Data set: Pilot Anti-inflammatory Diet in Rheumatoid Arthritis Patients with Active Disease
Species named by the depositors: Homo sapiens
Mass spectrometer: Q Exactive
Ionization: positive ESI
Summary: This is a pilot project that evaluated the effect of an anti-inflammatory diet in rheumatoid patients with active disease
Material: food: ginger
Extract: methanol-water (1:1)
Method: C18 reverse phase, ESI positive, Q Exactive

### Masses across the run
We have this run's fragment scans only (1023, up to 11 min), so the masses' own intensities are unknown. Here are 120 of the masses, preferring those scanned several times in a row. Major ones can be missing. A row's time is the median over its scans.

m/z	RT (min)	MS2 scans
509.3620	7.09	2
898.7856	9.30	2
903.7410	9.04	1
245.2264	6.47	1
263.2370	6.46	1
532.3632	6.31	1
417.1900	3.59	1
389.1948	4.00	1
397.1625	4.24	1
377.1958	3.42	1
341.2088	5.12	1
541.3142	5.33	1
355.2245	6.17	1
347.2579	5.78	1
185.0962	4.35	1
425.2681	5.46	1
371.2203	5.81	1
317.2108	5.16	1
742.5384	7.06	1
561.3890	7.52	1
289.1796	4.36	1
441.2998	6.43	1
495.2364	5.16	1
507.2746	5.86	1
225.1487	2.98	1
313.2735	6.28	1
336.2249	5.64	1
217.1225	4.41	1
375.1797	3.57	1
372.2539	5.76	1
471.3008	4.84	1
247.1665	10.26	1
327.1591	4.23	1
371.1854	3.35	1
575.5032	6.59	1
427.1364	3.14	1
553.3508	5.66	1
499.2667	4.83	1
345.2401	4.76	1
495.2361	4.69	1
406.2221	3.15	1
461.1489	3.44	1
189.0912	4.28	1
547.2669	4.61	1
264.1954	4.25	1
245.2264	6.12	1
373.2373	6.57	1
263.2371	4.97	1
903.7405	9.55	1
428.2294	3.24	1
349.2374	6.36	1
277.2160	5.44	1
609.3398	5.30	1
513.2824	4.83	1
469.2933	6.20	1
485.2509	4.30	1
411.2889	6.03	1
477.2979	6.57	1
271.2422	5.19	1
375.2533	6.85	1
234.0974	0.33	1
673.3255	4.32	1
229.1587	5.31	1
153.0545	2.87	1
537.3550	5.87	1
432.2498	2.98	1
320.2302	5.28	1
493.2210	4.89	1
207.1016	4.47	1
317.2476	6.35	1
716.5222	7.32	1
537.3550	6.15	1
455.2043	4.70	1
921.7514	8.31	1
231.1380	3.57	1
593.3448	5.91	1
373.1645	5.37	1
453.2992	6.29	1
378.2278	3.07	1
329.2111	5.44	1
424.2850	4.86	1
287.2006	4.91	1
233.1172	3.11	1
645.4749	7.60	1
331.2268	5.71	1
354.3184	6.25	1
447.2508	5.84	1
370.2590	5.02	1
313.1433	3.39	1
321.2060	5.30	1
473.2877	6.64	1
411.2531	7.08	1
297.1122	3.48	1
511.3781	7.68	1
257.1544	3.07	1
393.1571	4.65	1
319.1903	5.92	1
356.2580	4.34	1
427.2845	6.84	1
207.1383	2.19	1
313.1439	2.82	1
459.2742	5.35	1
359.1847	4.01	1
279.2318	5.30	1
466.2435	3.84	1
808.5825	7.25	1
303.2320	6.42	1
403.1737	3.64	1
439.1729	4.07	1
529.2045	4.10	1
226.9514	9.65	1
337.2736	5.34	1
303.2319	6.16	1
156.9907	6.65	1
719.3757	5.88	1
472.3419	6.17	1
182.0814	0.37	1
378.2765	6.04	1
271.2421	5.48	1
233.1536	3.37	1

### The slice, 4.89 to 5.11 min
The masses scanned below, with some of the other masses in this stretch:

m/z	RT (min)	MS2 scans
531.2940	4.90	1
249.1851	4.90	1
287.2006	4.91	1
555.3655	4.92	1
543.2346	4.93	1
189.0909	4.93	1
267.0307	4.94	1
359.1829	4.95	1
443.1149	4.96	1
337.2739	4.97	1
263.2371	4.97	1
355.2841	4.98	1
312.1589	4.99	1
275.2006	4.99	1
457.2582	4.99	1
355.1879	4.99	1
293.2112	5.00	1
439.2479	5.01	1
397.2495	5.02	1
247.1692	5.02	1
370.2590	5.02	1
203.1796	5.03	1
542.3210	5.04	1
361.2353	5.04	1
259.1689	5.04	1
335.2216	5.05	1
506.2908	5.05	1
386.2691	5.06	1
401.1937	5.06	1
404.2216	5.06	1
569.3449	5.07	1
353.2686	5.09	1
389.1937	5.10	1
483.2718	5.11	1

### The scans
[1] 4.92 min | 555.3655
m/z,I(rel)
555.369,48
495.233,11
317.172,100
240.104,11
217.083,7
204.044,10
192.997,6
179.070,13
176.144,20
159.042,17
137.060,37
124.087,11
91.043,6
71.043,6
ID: Best ion formula, uncertain: C32H52NaO6+. Another ion of the same compound would help confirm this.
Annotated peaks: m/z 159.042 C8H8NaO2+; m/z 179.070 C10H11O3+; m/z 317.172 C17H26NaO4+; m/z 555.369 C32H52NaO6+ (precursor)

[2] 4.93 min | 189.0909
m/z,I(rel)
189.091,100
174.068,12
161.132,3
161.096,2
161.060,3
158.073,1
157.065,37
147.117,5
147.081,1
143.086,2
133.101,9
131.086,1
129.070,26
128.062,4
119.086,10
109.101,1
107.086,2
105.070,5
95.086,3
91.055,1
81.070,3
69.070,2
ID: Composition C12H13O2+; not identified further.
Annotated peaks: m/z 69.070 C5H9+; m/z 81.070 C6H9+; m/z 105.070 C8H9+ (C4H4O2 lost); m/z 107.086 C8H11+ (C4H2O2 lost); m/z 119.086 C9H11+ (C3H2O2 lost); m/z 128.062 C10H8+•; m/z 129.070 C10H9+ (C2H4O2 lost); m/z 133.101 C10H13+ (C2O2 lost); m/z 143.086 C11H11+ (CH2O2 lost); m/z 157.065 C11H9O+ (CH4O lost); m/z 161.060 C10H9O2+ (C2H4 lost); m/z 161.096 C11H13O+ (CO lost); m/z 174.068 C11H10O2+•; m/z 189.091 C12H13O2+ (precursor)

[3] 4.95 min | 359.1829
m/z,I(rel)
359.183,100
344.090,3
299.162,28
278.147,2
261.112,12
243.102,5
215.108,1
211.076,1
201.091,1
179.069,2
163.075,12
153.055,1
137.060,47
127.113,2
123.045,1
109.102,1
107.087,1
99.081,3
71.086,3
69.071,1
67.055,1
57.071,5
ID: C19H28NaO5+; most likely C19H28O5 as [M+Na]+. No structure assigned.
Annotated peaks: m/z 57.071 C4H9+; m/z 71.086 C5H11+; m/z 99.081 C6H11O+; m/z 127.113 C8H15O+; m/z 163.075 C10H11O2+; m/z 261.112 C15H17O4+; m/z 299.162 C17H24NaO3+ (C2H4O2 lost); m/z 359.183 C19H28NaO5+ (precursor)
Chance of each structure for C19H28O5 [M+Na]+: [6]-Gingerol monoacetate, CCCCCC(CC(=O)CCc1ccc(O)c(OC)c1)OC(C)=O, p=18%; CCCCCC(CC(=O)CCc1ccc(OC)c(O)c1)OC(C)=O (in silico), p=9%; other, p=73%

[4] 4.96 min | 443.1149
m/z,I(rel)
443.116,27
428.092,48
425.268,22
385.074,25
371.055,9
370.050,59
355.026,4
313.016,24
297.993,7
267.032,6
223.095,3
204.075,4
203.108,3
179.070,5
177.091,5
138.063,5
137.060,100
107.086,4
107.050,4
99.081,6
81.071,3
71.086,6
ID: Fragments with one fitting formula: 99.081 C6H11O+, 71.086 C5H11+. Tentative formulas, best first: C14H23N2O14+ 0.49.

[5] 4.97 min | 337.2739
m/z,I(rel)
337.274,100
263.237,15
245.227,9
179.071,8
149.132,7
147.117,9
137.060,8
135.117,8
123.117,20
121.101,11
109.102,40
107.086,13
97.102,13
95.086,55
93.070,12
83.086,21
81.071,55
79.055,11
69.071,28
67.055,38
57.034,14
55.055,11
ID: Composition C21H37O3+; not identified further.
Annotated peaks: m/z 55.055 C4H7+; m/z 57.034 C3H5O+; m/z 67.055 C5H7+; m/z 69.071 C5H9+; m/z 79.055 C6H7+; m/z 81.071 C6H9+; m/z 83.086 C6H11+; m/z 93.070 C7H9+; m/z 95.086 C7H11+; m/z 97.102 C7H13+; m/z 107.086 C8H11+; m/z 109.102 C8H13+; m/z 121.101 C9H13+; m/z 123.117 C9H15+; m/z 135.117 C10H15+; m/z 147.117 C11H15+; m/z 149.132 C11H17+; m/z 245.227 C18H29+ (C3H8O3 lost); m/z 263.237 C18H31O+ (C3H6O2 lost); m/z 337.274 C21H37O3+ (precursor)

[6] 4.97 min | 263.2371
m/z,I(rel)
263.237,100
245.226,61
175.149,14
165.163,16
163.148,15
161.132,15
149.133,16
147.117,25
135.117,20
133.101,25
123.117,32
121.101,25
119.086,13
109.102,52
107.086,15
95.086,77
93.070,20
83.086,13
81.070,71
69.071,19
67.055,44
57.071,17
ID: Composition C18H31O+; not identified further.
Annotated peaks: m/z 57.071 C4H9+; m/z 67.055 C5H7+; m/z 69.071 C5H9+; m/z 81.070 C6H9+; m/z 83.086 C6H11+; m/z 93.070 C7H9+; m/z 95.086 C7H11+; m/z 107.086 C8H11+; m/z 109.102 C8H13+; m/z 119.086 C9H11+; m/z 121.101 C9H13+; m/z 123.117 C9H15+; m/z 133.101 C10H13+; m/z 135.117 C10H15+; m/z 147.117 C11H15+; m/z 149.133 C11H17+; m/z 161.132 C12H17+; m/z 163.148 C12H19+; m/z 165.163 C12H21+ (C6H10O lost); m/z 175.149 C13H19+ (C5H12O lost); m/z 245.226 C18H29+ (H2O lost); m/z 263.237 C18H31O+ (precursor)

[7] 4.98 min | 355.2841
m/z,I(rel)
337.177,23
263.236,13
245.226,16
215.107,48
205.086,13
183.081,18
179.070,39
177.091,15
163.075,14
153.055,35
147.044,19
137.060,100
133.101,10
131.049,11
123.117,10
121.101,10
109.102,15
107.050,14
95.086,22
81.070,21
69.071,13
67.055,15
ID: C21H39O4+; most likely C21H38O4 as [M+H]+. No structure assigned.
Annotated peaks: m/z 67.055 C5H7+; m/z 69.071 C5H9+; m/z 81.070 C6H9+; m/z 95.086 C7H11+; m/z 107.050 C7H7O+; m/z 109.102 C8H13+; m/z 121.101 C9H13+; m/z 123.117 C9H15+; m/z 131.049 C9H7O+; m/z 133.101 C10H13+; m/z 153.055 C8H9O3+; m/z 163.075 C10H11O2+; m/z 177.091 C11H13O2+

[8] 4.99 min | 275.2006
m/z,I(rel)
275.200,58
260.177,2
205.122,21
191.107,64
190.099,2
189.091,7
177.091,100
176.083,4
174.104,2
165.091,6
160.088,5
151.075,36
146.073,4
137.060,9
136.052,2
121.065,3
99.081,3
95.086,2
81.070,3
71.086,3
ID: Composition C18H27O2+; not identified further.
Annotated peaks: m/z 151.075 C9H11O2+; m/z 165.091 C10H13O2+; m/z 177.091 C11H13O2+ (C7H14 lost); m/z 189.091 C12H13O2+ (C6H14 lost); m/z 191.107 C12H15O2+ (C6H12 lost); m/z 205.122 C13H17O2+ (C5H10 lost); m/z 275.200 C18H27O2+ (precursor)

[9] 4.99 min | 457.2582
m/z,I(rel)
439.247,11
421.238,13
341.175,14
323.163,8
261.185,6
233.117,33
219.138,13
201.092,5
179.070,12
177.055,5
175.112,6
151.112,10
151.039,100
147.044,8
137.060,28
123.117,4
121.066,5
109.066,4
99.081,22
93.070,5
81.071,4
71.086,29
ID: Best ion formula, uncertain: C27H37O6+.
Annotated peaks: m/z 71.086 C5H11+; m/z 81.071 C6H9+; m/z 93.070 C7H9+; m/z 99.081 C6H11O+; m/z 109.066 C7H9O+; m/z 121.066 C8H9O+; m/z 123.117 C9H15+; m/z 147.044 C9H7O2+; m/z 151.039 C8H7O3+; m/z 151.112 C10H15O+; m/z 175.112 C12H15O+; m/z 177.055 C10H9O3+; m/z 179.070 C10H11O3+; m/z 201.092 C13H13O2+; m/z 219.138 C14H19O2+; m/z 233.117 C14H17O3+; m/z 261.185 C17H25O2+; m/z 341.175 C21H25O4+; m/z 421.238 C27H33O4+ (2 H2O lost); m/z 439.247 C27H35O5+ (H2O lost)

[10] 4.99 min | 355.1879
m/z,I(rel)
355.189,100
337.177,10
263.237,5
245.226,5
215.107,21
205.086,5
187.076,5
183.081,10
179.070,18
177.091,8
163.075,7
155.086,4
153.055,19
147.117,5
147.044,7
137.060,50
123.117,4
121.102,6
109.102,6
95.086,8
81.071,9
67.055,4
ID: Best ion formula, uncertain: C20H28NaO4+.
Annotated peaks: m/z 67.055 C5H7+; m/z 81.071 C6H9+; m/z 95.086 C7H11+; m/z 109.102 C8H13+; m/z 121.102 C9H13+; m/z 123.117 C9H15+; m/z 147.044 C9H7O2+; m/z 147.117 C11H15+; m/z 153.055 C8H9O3+; m/z 155.086 C12H11+; m/z 163.075 C10H11O2+; m/z 177.091 C11H13O2+; m/z 179.070 C10H11O3+; m/z 183.081 C13H11O+; m/z 187.076 C12H11O2+; m/z 205.086 C12H13O3+; m/z 215.107 C14H15O2+; m/z 337.177 C20H26NaO3+ (H2O lost); m/z 355.189 C20H28NaO4+ (precursor)

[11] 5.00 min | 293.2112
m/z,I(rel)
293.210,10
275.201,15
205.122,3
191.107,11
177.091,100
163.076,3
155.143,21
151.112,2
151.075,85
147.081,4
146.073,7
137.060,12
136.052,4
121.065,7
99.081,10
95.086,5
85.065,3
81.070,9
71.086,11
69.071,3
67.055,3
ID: Composition C18H29O3+; not identified further. Likely class: Benzene and substituted derivatives.
Annotated peaks: m/z 71.086 C5H11+; m/z 81.070 C6H9+; m/z 95.086 C7H11+; m/z 99.081 C6H11O+; m/z 121.065 C8H9O+; m/z 151.075 C9H11O2+; m/z 155.143 C10H19O+; m/z 177.091 C11H13O2+; m/z 191.107 C12H15O2+; m/z 275.201 C18H27O2+ (H2O lost); m/z 293.210 C18H29O3+ (precursor)

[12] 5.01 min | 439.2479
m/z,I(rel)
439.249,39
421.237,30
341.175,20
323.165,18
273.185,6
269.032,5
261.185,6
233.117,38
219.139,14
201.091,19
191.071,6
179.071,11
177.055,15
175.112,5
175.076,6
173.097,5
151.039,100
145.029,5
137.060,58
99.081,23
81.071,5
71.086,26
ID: Composition C27H35O5+; not identified further.
Annotated peaks: m/z 71.086 C5H11+; m/z 81.071 C6H9+; m/z 99.081 C6H11O+; m/z 145.029 C9H5O2+; m/z 151.039 C8H7O3+; m/z 173.097 C12H13O+; m/z 175.076 C11H11O2+; m/z 175.112 C12H15O+; m/z 177.055 C10H9O3+; m/z 179.071 C10H11O3+; m/z 191.071 C11H11O3+; m/z 201.091 C13H13O2+; m/z 219.139 C14H19O2+; m/z 233.117 C14H17O3+; m/z 261.185 C17H25O2+; m/z 273.185 C18H25O2+; m/z 323.165 C21H23O3+; m/z 341.175 C21H25O4+ (C6H10O lost); m/z 421.237 C27H33O4+ (H2O lost); m/z 439.249 C27H35O5+ (precursor)

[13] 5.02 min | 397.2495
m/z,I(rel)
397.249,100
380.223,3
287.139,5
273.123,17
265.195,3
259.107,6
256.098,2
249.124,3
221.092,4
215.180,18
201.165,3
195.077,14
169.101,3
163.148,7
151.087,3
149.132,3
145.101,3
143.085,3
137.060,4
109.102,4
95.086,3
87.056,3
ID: Neutral losses: NH3 to 380.223. Tentative formulas, best first: C24H33N2O3+ 0.85. The first would be C24H32N2O3 as [M+H]+. Assuming C24H33N2O3+: peaks explained: 380.223 C24H30NO3+, 287.139 C16H19N2O3+, 273.123 C15H17N2O3+, 259.107 C14H15N2O3+, 256.098 C15H14NO3+, 249.124 C13H17N2O3+, 221.092 C11H13N2O3+, 215.180 C16H23+, 201.165 C15H21+, 195.077 C9H11N2O3+, 169.101 C13H13+, 163.148 C12H19+, 151.087 C8H11N2O+, 149.132 C11H17+, 145.101 C11H13+, 143.085 C11H11+, 109.102 C8H13+, 95.086 C7H11+, 87.056 C3H7N2O+.

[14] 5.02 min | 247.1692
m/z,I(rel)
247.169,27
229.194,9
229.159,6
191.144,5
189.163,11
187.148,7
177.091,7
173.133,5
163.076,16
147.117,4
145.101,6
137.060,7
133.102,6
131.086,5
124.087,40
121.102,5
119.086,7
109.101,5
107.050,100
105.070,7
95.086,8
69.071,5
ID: Composition C16H23O2+; not identified further.
Annotated peaks: m/z 69.071 C5H9+; m/z 95.086 C7H11+; m/z 105.070 C8H9+; m/z 107.050 C7H7O+; m/z 109.101 C8H13+; m/z 119.086 C9H11+; m/z 121.102 C9H13+; m/z 131.086 C10H11+; m/z 133.102 C10H13+; m/z 145.101 C11H13+; m/z 147.117 C11H15+; m/z 163.076 C10H11O2+ (C6H12 lost); m/z 173.133 C13H17+ (C3H6O2 lost); m/z 177.091 C11H13O2+ (C5H10 lost); m/z 187.148 C14H19+ (C2H4O2 lost); m/z 189.163 C14H21+ (C2H2O2 lost); m/z 191.144 C13H19O+ (C3H4O lost); m/z 229.159 C16H21O+ (H2O lost); m/z 247.169 C16H23O2+ (precursor)

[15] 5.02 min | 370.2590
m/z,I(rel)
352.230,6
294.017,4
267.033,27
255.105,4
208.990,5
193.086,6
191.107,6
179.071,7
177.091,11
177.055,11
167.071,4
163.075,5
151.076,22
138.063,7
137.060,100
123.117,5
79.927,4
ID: Composition C20H36NO5+; not identified further.
Annotated peaks: m/z 123.117 C9H15+; m/z 151.076 C9H11O2+; m/z 163.075 C10H11O2+; m/z 177.055 C10H9O3+; m/z 177.091 C11H13O2+; m/z 179.071 C10H11O3+; m/z 191.107 C12H15O2+; m/z 193.086 C11H13O3+

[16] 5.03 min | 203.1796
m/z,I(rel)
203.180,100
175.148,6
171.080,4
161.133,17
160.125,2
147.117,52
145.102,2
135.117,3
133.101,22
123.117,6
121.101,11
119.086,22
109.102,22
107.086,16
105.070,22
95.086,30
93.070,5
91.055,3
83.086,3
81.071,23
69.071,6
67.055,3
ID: Composition C15H23+; not identified further.
Annotated peaks: m/z 67.055 C5H7+; m/z 69.071 C5H9+; m/z 81.071 C6H9+; m/z 83.086 C6H11+; m/z 91.055 C7H7+; m/z 93.070 C7H9+; m/z 95.086 C7H11+; m/z 105.070 C8H9+ (C7H14 lost); m/z 107.086 C8H11+ (C7H12 lost); m/z 109.102 C8H13+ (C7H10 lost); m/z 119.086 C9H11+ (C6H12 lost); m/z 121.101 C9H13+ (C6H10 lost); m/z 123.117 C9H15+ (C6H8 lost); m/z 133.101 C10H13+ (C5H10 lost); m/z 135.117 C10H15+ (C5H8 lost); m/z 145.102 C11H13+ (C4H10 lost); m/z 147.117 C11H15+ (C4H8 lost); m/z 161.133 C12H17+ (C3H6 lost); m/z 175.148 C13H19+ (C2H4 lost); m/z 203.180 C15H23+ (precursor)

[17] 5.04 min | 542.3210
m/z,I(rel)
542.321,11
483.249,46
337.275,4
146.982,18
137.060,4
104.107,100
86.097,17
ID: C26H50NNaO7P+; most likely C26H50NO7P as [M+Na]+. No structure assigned. Likely class: Glycerophospholipids.
Annotated peaks: m/z 86.097 C5H12N+; m/z 104.107 C5H14NO+; m/z 146.982 C2H5NaO4P+; m/z 337.275 C21H37O3+; m/z 483.249 C23H41NaO7P+ (C3H9N lost); m/z 542.321 C26H50NNaO7P+ (precursor)

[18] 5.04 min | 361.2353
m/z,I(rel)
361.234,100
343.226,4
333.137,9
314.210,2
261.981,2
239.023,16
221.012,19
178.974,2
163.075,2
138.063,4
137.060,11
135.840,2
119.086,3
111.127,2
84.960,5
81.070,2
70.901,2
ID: Best ion formula, uncertain: C20H34NaO4+. Another ion of the same compound would help confirm this.

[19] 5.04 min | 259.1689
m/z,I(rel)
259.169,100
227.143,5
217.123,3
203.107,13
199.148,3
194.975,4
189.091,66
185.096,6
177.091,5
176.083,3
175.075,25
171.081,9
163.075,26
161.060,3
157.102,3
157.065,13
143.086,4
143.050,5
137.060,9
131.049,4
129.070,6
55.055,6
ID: Composition C17H23O2+; not identified further.
Annotated peaks: m/z 55.055 C4H7+; m/z 129.070 C10H9+; m/z 131.049 C9H7O+; m/z 143.050 C10H7O+; m/z 143.086 C11H11+; m/z 157.065 C11H9O+; m/z 157.102 C12H13+; m/z 161.060 C10H9O2+ (C7H14 lost); m/z 163.075 C10H11O2+ (C7H12 lost); m/z 171.081 C12H11O+ (C5H12O lost); m/z 175.075 C11H11O2+ (C6H12 lost); m/z 177.091 C11H13O2+ (C6H10 lost); m/z 185.096 C13H13O+ (C4H10O lost); m/z 189.091 C12H13O2+ (C5H10 lost); m/z 199.148 C15H19+ (C2H4O2 lost); m/z 203.107 C13H15O2+ (C4H8 lost); m/z 217.123 C14H17O2+ (C3H6 lost); m/z 227.143 C16H19O+ (CH4O lost); m/z 259.169 C17H23O2+ (precursor)

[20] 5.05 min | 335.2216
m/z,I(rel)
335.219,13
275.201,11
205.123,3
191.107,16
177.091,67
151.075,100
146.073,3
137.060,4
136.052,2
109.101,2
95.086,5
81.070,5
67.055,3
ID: Composition C20H31O4+; not identified further.
Annotated peaks: m/z 81.070 C6H9+; m/z 95.086 C7H11+; m/z 151.075 C9H11O2+; m/z 177.091 C11H13O2+; m/z 191.107 C12H15O2+; m/z 275.201 C18H27O2+ (C2H4O2 lost); m/z 335.219 C20H31O4+ (precursor)

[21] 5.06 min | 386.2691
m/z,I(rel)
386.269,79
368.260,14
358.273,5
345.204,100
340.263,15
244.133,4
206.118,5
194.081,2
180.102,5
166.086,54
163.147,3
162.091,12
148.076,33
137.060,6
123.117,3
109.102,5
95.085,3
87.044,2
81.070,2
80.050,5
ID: Neutral losses: H2O to 368.260, CH2O2 to 340.263. Fragments with one fitting formula: 80.050 C5H6N+.

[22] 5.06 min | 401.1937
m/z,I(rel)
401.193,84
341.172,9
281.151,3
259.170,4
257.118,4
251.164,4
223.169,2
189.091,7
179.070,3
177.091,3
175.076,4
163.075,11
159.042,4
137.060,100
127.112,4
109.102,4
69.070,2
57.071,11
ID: C21H30NaO6+; most likely C21H30O6 as [M+Na]+. No structure assigned.
Annotated peaks: m/z 57.071 C4H9+; m/z 127.112 C8H15O+; m/z 159.042 C8H8NaO2+; m/z 163.075 C10H11O2+; m/z 175.076 C11H11O2+; m/z 189.091 C12H13O2+; m/z 341.172 C19H26NaO4+ (C2H4O2 lost); m/z 401.193 C21H30NaO6+ (precursor)

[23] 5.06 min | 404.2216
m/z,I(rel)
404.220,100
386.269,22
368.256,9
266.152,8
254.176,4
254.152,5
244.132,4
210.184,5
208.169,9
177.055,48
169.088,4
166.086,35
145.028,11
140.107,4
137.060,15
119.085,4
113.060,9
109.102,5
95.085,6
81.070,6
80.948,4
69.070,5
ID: Fragments with one fitting formula: 119.085 C9H11+, 113.060 C6H9O2+, 109.102 C8H13+, 95.085 C7H11+, 81.070 C6H9+, 69.070 C5H9+.

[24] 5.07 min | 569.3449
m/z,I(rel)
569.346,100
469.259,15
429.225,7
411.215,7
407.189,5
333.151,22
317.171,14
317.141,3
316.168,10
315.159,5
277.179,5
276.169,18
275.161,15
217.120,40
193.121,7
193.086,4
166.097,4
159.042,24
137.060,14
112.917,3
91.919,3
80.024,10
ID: Fragments with one fitting formula: 80.024 C3H2N3+.

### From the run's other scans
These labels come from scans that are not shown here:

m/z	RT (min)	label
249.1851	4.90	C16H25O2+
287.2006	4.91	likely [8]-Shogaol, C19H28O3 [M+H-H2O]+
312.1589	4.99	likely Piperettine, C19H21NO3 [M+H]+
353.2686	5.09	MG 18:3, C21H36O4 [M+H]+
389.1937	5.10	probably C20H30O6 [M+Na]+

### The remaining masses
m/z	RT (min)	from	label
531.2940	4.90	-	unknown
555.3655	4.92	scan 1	tentatively C32H52NaO6+
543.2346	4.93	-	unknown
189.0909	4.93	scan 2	C12H13O2+
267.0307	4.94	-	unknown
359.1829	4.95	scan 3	probably C19H28O5 [M+Na]+
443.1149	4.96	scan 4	unknown
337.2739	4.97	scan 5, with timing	probably [M+H-H2O]+ of the molecule that gives 355.2841 (C21H38O4)
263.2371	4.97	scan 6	C18H31O+
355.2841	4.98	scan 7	probably C21H38O4 [M+H]+
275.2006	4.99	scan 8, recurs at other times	C18H27O2+ (perhaps background, or a peak's tail)
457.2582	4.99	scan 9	tentatively C27H37O6+
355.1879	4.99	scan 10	tentatively C20H28NaO4+
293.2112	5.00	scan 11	C18H29O3+
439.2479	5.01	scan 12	C27H35O5+
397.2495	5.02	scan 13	unknown
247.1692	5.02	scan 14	C16H23O2+
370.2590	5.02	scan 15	C20H36NO5+
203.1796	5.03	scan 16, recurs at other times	C15H23+ (perhaps background, or a peak's tail)
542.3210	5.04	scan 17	probably C26H50NO7P [M+Na]+
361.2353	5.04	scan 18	tentatively C20H34NaO4+
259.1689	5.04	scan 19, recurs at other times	C17H23O2+ (perhaps background, or a peak's tail)
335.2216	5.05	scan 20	C20H31O4+
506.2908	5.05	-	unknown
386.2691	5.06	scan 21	unknown
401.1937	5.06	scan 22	probably C21H30O6 [M+Na]+
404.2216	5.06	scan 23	unknown
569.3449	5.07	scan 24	unknown
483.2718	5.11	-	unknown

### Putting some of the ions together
- At 4.98 min, 2 masses probably come from one molecule, C21H38O4: 355.2841 [M+H]+ and 337.2739 [M+H-H2O]+.